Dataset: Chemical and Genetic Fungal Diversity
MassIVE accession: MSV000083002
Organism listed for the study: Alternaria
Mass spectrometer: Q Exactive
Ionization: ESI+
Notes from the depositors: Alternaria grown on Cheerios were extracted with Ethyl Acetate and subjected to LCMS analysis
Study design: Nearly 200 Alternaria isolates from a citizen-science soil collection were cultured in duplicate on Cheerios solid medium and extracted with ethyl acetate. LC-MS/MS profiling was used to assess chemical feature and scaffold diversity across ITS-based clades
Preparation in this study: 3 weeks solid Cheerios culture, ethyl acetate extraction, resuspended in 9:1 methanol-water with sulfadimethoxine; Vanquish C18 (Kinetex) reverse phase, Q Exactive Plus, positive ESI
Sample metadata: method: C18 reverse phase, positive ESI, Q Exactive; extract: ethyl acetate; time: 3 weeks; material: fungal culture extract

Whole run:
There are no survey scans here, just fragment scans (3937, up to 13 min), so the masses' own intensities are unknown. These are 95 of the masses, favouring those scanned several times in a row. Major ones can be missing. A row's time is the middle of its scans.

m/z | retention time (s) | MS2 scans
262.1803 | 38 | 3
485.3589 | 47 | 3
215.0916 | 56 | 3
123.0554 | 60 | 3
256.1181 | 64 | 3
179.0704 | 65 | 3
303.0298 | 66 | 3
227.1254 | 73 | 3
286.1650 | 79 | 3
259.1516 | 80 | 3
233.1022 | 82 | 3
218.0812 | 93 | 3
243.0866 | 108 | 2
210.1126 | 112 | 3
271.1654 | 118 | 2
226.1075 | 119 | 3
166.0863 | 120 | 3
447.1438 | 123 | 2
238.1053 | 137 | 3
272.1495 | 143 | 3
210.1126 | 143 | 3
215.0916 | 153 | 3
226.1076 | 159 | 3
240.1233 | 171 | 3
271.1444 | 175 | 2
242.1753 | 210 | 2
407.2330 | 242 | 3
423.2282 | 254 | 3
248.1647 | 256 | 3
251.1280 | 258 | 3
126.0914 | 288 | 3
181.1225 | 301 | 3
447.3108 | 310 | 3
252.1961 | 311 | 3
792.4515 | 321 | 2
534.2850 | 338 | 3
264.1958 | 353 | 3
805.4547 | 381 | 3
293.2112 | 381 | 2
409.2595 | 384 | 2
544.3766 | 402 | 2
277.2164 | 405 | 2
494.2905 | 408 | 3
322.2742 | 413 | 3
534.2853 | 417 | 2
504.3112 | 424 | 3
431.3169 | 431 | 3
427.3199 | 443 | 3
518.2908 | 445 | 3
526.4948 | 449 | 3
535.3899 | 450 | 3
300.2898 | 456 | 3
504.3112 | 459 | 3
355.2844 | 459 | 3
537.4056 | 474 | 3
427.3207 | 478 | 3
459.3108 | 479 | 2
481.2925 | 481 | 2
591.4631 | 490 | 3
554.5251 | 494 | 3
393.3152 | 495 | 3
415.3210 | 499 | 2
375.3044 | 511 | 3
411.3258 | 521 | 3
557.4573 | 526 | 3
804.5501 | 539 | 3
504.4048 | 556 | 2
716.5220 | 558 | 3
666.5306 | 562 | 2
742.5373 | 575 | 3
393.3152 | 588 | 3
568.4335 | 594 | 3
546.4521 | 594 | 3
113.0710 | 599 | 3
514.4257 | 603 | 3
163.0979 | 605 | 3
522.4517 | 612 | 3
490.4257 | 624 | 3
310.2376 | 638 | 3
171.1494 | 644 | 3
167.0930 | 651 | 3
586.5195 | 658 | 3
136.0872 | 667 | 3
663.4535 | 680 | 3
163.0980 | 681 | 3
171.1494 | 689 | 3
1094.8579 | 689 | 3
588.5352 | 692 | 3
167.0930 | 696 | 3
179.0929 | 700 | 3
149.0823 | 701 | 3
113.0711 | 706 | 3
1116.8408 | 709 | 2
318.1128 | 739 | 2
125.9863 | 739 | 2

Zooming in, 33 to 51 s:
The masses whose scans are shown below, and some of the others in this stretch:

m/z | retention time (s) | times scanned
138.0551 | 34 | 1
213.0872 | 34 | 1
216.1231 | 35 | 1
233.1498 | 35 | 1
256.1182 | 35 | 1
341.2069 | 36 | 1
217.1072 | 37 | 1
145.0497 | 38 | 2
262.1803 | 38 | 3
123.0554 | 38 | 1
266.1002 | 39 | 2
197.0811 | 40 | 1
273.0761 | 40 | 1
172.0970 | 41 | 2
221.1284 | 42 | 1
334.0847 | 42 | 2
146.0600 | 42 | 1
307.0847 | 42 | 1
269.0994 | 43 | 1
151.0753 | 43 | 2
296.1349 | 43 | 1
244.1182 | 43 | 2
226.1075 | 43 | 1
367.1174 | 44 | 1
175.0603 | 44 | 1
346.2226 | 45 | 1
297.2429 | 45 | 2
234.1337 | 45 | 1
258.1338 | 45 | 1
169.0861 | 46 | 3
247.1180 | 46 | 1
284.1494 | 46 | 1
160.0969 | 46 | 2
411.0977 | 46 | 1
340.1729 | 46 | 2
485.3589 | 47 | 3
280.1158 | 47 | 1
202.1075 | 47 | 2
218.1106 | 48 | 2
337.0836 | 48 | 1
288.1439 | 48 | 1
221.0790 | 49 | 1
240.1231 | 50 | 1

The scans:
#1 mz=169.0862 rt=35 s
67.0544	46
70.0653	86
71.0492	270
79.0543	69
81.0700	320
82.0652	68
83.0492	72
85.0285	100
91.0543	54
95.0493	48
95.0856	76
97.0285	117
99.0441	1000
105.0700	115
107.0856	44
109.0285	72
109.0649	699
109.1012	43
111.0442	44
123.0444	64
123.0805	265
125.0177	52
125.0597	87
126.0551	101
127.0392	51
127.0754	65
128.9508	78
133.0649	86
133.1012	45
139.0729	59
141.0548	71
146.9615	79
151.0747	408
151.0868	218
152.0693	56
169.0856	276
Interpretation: The ion is C9H13O3+. Estimated probability 1.00.

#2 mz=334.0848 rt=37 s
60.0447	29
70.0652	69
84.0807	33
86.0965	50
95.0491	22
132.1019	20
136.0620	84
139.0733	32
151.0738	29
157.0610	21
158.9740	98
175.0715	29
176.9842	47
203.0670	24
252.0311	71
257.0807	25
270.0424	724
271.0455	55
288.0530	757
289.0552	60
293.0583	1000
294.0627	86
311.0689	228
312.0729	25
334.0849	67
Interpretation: Small ions: 70.0652 C4H8N+.

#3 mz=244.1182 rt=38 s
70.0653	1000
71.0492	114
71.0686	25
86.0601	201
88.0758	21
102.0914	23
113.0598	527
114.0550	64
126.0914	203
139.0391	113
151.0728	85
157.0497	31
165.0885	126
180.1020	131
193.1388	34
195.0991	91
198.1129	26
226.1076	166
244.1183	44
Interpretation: C11H18NO5+; most likely C11H17NO5 as [M+H]+. No structure assigned. Estimated probability 0.85.

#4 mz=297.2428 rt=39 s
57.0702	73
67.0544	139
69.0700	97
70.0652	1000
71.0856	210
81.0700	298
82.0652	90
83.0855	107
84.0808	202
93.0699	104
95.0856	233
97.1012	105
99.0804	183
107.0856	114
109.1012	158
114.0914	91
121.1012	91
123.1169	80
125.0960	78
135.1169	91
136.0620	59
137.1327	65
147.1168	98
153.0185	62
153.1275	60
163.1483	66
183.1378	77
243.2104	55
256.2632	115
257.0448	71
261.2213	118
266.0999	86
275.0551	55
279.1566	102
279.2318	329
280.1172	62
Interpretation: Precursor loses H2O to 279.2318, 2 H2O to 261.2213. Small ions: 95.0856 C7H11+, 84.0808 C5H10N+, 81.0700 C6H9+, 71.0856 C5H11+, 70.0652 C4H8N+.

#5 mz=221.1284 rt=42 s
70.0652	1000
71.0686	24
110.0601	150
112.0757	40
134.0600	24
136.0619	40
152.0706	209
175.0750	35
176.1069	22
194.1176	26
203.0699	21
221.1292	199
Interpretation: C12H17N2O2+; most likely C12H16N2O2 as [M+H]+. No structure assigned. Estimated probability 0.98.
Candidates for C12H16N2O2 [M+H]+, with the chance of each: N-(2-hydroxyphenyl)-2-pyrrolidin-2-ylacetamide, O=C(CC1CCCN1)Nc1ccccc1O: 10% | other: 90%

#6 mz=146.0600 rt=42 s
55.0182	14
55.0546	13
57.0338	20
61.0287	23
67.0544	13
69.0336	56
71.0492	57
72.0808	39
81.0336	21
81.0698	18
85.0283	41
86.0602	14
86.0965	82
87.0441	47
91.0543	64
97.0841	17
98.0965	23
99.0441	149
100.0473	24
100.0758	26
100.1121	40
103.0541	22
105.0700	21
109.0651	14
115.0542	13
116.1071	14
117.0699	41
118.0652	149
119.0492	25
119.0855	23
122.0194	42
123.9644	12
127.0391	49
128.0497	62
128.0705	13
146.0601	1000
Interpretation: Fragments: 118.0652 C8H8N+, 91.0543 C7H7+. The ion is C9H8NO+.

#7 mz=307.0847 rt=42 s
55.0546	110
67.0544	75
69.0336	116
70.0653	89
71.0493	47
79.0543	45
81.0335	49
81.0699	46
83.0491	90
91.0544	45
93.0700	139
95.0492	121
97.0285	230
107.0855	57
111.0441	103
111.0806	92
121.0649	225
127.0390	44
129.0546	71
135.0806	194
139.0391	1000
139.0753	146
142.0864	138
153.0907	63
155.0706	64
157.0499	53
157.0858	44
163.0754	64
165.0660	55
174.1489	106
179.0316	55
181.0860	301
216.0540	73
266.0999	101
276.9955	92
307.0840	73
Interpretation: Tentative formulas, best first: C15H16ClN2O3+ 0.17. Small ions: 139.0391 C7H7O3+, 135.0806 C9H11O+, 121.0649 C8H9O+, 97.0285 C5H5O2+, 93.0700 C7H9+.

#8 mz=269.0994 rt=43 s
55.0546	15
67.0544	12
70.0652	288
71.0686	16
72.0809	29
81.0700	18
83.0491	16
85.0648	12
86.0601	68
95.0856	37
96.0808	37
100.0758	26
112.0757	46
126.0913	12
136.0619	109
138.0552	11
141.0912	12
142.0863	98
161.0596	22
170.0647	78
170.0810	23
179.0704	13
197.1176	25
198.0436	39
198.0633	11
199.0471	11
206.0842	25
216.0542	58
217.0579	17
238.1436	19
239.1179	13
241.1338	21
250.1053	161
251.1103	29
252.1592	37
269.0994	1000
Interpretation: Small ions: 136.0619 C5H6N5+, 112.0757 C6H10NO+, 96.0808 C6H10N+, 86.0601 C4H8NO+, 70.0652 C4H8N+.

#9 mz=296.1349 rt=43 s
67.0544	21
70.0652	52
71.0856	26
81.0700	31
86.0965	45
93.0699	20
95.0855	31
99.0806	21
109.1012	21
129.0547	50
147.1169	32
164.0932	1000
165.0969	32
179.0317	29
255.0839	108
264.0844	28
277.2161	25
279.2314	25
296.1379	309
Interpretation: C12H18N5O4+; most likely C12H17N5O4 as [M+H]+. No structure assigned. Estimated probability 0.71.
Candidates for C12H17N5O4 [M+H]+, with the chance of each: N6,N6-Dimethyladenosine, CN(C)c1ncnc2c1ncn2C1OC(CO)C(O)C1O: 15% | CNc1nc(C)nc2c1ncn2C1OC(CO)C(O)C1O: 3% | other: 82%

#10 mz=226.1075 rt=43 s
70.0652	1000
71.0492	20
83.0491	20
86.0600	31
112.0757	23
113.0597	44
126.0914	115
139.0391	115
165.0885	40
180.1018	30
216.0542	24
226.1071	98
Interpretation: Appears at about the same time as scan 3, and the two masses fit one molecule, C11H17NO5, as [M+H]+ there and [M+H-H2O]+ here. That would make the ion C11H16NO4+.

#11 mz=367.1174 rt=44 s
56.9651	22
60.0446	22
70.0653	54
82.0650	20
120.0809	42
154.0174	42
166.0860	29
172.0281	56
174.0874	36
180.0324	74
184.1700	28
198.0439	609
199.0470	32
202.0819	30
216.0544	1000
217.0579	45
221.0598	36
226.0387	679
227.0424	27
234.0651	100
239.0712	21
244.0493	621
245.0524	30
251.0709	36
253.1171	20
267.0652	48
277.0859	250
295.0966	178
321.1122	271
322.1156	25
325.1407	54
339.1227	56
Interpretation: Tentative formulas, best first: C13H23N2O8S+ 0.40. Precursor loses CH2O2 to 321.1122. Small ions: 70.0653 C4H8N+.

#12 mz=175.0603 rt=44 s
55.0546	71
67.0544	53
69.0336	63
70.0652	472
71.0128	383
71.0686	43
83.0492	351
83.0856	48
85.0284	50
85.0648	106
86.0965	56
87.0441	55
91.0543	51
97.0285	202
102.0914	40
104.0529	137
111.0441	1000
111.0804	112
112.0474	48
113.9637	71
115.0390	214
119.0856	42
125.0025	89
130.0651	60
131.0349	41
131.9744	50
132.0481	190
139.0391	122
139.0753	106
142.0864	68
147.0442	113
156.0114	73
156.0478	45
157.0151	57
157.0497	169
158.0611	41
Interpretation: Precursor loses H2O to 157.0497, 2 H2O to 139.0391, C2H4O2 to 115.0390, CH2O2 + H2O to 111.0441. Small ions: 115.0390 C5H7O3+, 111.0441 C6H7O2+, 83.0492 C5H7O+, 71.0128 C3H3O2+, 70.0652 C4H8N+.

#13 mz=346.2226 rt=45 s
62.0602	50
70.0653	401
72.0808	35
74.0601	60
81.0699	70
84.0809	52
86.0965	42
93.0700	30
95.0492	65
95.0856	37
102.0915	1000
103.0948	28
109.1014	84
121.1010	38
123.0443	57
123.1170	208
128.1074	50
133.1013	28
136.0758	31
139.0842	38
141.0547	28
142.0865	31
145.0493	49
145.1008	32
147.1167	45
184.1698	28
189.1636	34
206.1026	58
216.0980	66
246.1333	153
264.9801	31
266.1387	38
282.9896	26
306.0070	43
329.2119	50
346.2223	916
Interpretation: Best ion formula, uncertain: C17H32NO6+. Estimated probability 0.73.
Candidates for C17H31NO6 [M+H]+, with the chance of each: COC(=O)CC(OCCN1C(C)(C)CC(O)CC1(C)C)C(=O)OC: 9% | COC(=O)CCC(=O)OCC1C(O)CC(C)(C)N(CCO)C1(C)C: 4% | other: 87%

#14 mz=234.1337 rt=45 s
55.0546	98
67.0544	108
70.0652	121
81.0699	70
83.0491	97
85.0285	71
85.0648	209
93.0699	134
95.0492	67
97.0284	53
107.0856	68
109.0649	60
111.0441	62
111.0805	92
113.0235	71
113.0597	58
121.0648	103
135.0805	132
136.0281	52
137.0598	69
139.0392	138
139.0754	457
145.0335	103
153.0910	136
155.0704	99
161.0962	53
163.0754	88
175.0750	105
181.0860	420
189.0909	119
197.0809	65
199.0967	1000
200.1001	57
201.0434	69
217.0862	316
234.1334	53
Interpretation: Assigned ions: 199.0967 C10H15O4+, 139.0754 C8H11O2+. C10H20NO5+; most likely C10H16O5 as [M+NH4]+. No structure assigned. Estimated probability 0.99.
Candidates for C10H16O5 [M+NH4]+, with the chance of each: Decarestrictine M, CC(O)CC1OC(=O)CC2CC(O)C1O2: 41% | Cephalosporolide C, CC1CCC(=O)CC(O)C(O)CC(=O)O1: 11% | Botryolide D, CC1CC(O)C(=O)CCC(O)CC(=O)O1: 5% | Decarestrictine G, CC1CCC(O)C(O)CC(=O)CC(=O)O1: 4% | other: 39%

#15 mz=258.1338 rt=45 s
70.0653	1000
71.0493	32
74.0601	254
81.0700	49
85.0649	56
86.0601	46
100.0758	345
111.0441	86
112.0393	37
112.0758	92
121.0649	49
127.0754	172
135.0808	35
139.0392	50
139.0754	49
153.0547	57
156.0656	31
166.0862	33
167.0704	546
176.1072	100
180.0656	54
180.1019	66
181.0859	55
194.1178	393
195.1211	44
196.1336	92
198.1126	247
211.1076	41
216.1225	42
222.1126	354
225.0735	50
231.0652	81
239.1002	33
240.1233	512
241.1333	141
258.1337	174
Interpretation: C12H20NO5+; most likely C12H19NO5 as [M+H]+. No structure assigned. Estimated probability 0.84.

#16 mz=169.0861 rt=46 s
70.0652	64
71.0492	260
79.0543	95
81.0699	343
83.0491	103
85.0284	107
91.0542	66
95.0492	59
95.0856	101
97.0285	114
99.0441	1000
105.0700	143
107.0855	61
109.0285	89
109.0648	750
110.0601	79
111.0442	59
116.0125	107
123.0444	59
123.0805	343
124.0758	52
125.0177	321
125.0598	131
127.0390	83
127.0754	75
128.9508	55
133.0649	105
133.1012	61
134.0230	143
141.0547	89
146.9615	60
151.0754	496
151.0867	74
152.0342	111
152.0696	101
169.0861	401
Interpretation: The ion is C9H13O3+. Estimated probability 1.00.

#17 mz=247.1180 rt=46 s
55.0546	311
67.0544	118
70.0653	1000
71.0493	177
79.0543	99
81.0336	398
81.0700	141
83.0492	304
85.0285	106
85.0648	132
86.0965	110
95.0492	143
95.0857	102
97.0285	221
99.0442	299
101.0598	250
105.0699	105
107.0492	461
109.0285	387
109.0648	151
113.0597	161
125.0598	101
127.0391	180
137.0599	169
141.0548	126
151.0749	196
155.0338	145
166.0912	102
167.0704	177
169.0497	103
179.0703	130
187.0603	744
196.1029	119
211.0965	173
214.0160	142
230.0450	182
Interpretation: Precursor loses 2 H2O to 211.0965, C6H10O4 to 101.0598, C6H10O5 to 85.0648, C6H12O6 to 67.0544. Small ions: 99.0442 C5H7O2+, 83.0492 C5H7O+, 81.0336 C5H5O+, 70.0653 C4H8N+, 55.0546 C4H7+.

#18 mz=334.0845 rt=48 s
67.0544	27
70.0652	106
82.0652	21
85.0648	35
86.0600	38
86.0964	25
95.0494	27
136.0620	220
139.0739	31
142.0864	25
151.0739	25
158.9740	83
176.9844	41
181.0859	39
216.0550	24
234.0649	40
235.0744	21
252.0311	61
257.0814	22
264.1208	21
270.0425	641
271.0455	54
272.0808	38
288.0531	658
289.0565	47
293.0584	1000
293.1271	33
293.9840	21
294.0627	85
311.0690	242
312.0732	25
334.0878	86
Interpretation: Small ions: 70.0652 C4H8N+.

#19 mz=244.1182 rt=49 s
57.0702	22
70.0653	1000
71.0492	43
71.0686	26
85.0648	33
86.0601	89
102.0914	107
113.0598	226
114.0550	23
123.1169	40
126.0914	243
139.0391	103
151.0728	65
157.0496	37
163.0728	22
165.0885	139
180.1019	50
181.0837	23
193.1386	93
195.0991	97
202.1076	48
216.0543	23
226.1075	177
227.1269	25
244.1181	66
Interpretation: Peaks explained: 226.1075 C11H16NO4+, 126.0914 C7H12NO+, 113.0598 C6H9O2+, 70.0653 C4H8N+. C11H18NO5+; most likely C11H17NO5 as [M+H]+. No structure assigned. Estimated probability 0.85.

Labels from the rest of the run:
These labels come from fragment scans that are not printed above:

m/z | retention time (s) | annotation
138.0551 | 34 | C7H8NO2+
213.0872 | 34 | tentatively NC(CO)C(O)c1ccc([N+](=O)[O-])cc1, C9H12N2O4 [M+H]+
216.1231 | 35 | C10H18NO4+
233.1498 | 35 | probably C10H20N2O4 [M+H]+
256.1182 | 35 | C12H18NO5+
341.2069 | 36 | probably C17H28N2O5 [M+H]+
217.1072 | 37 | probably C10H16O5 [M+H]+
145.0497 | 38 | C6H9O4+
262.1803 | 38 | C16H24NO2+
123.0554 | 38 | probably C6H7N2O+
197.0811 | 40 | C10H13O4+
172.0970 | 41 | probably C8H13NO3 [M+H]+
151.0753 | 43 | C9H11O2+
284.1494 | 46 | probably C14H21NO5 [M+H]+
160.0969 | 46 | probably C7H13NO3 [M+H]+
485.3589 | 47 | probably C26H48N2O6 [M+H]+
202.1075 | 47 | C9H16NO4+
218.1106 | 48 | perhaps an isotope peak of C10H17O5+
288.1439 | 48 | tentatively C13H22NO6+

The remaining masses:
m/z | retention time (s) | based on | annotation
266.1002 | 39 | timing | probably [M+Na]+ of the molecule that gives 244.1182 (C11H17NO5)
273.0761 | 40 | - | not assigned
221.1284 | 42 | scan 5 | probably C12H16N2O2 [M+H]+
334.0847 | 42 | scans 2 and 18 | not assigned
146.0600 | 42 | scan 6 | probably C9H8NO+
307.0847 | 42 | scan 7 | not assigned
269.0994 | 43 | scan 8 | not assigned
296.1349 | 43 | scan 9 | probably C12H17N5O4 [M+H]+
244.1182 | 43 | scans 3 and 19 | probably C11H17NO5 [M+H]+
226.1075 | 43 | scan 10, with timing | probably [M+H-H2O]+ of the molecule that gives 244.1182 (C11H17NO5)
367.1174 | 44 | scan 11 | not assigned
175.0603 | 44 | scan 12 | not assigned
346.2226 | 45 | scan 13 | tentatively C17H32NO6+
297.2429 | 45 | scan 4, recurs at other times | not assigned (perhaps background, or a peak's tail)
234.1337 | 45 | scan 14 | probably C10H16O5 [M+NH4]+
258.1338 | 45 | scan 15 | probably C12H19NO5 [M+H]+
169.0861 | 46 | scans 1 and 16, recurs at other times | C9H13O3+ (perhaps background, or a peak's tail)
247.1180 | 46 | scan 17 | not assigned
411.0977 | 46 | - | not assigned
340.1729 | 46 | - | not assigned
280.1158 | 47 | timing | probably [M+Na]+ of the molecule that gives 258.1338 (C12H19NO5)
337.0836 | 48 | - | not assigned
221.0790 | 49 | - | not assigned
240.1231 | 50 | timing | probably [M+H-H2O]+ of the molecule that gives 258.1338 (C12H19NO5)

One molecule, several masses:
- At 43 s, 3 masses probably come from one molecule, C11H17NO5: 244.1182 [M+H]+, 266.1002 [M+Na]+ and 226.1075 [M+H-H2O]+.
- At 45 s, 3 masses probably come from one molecule, C12H19NO5: 258.1338 [M+H]+, 280.1158 [M+Na]+ and 240.1231 [M+H-H2O]+.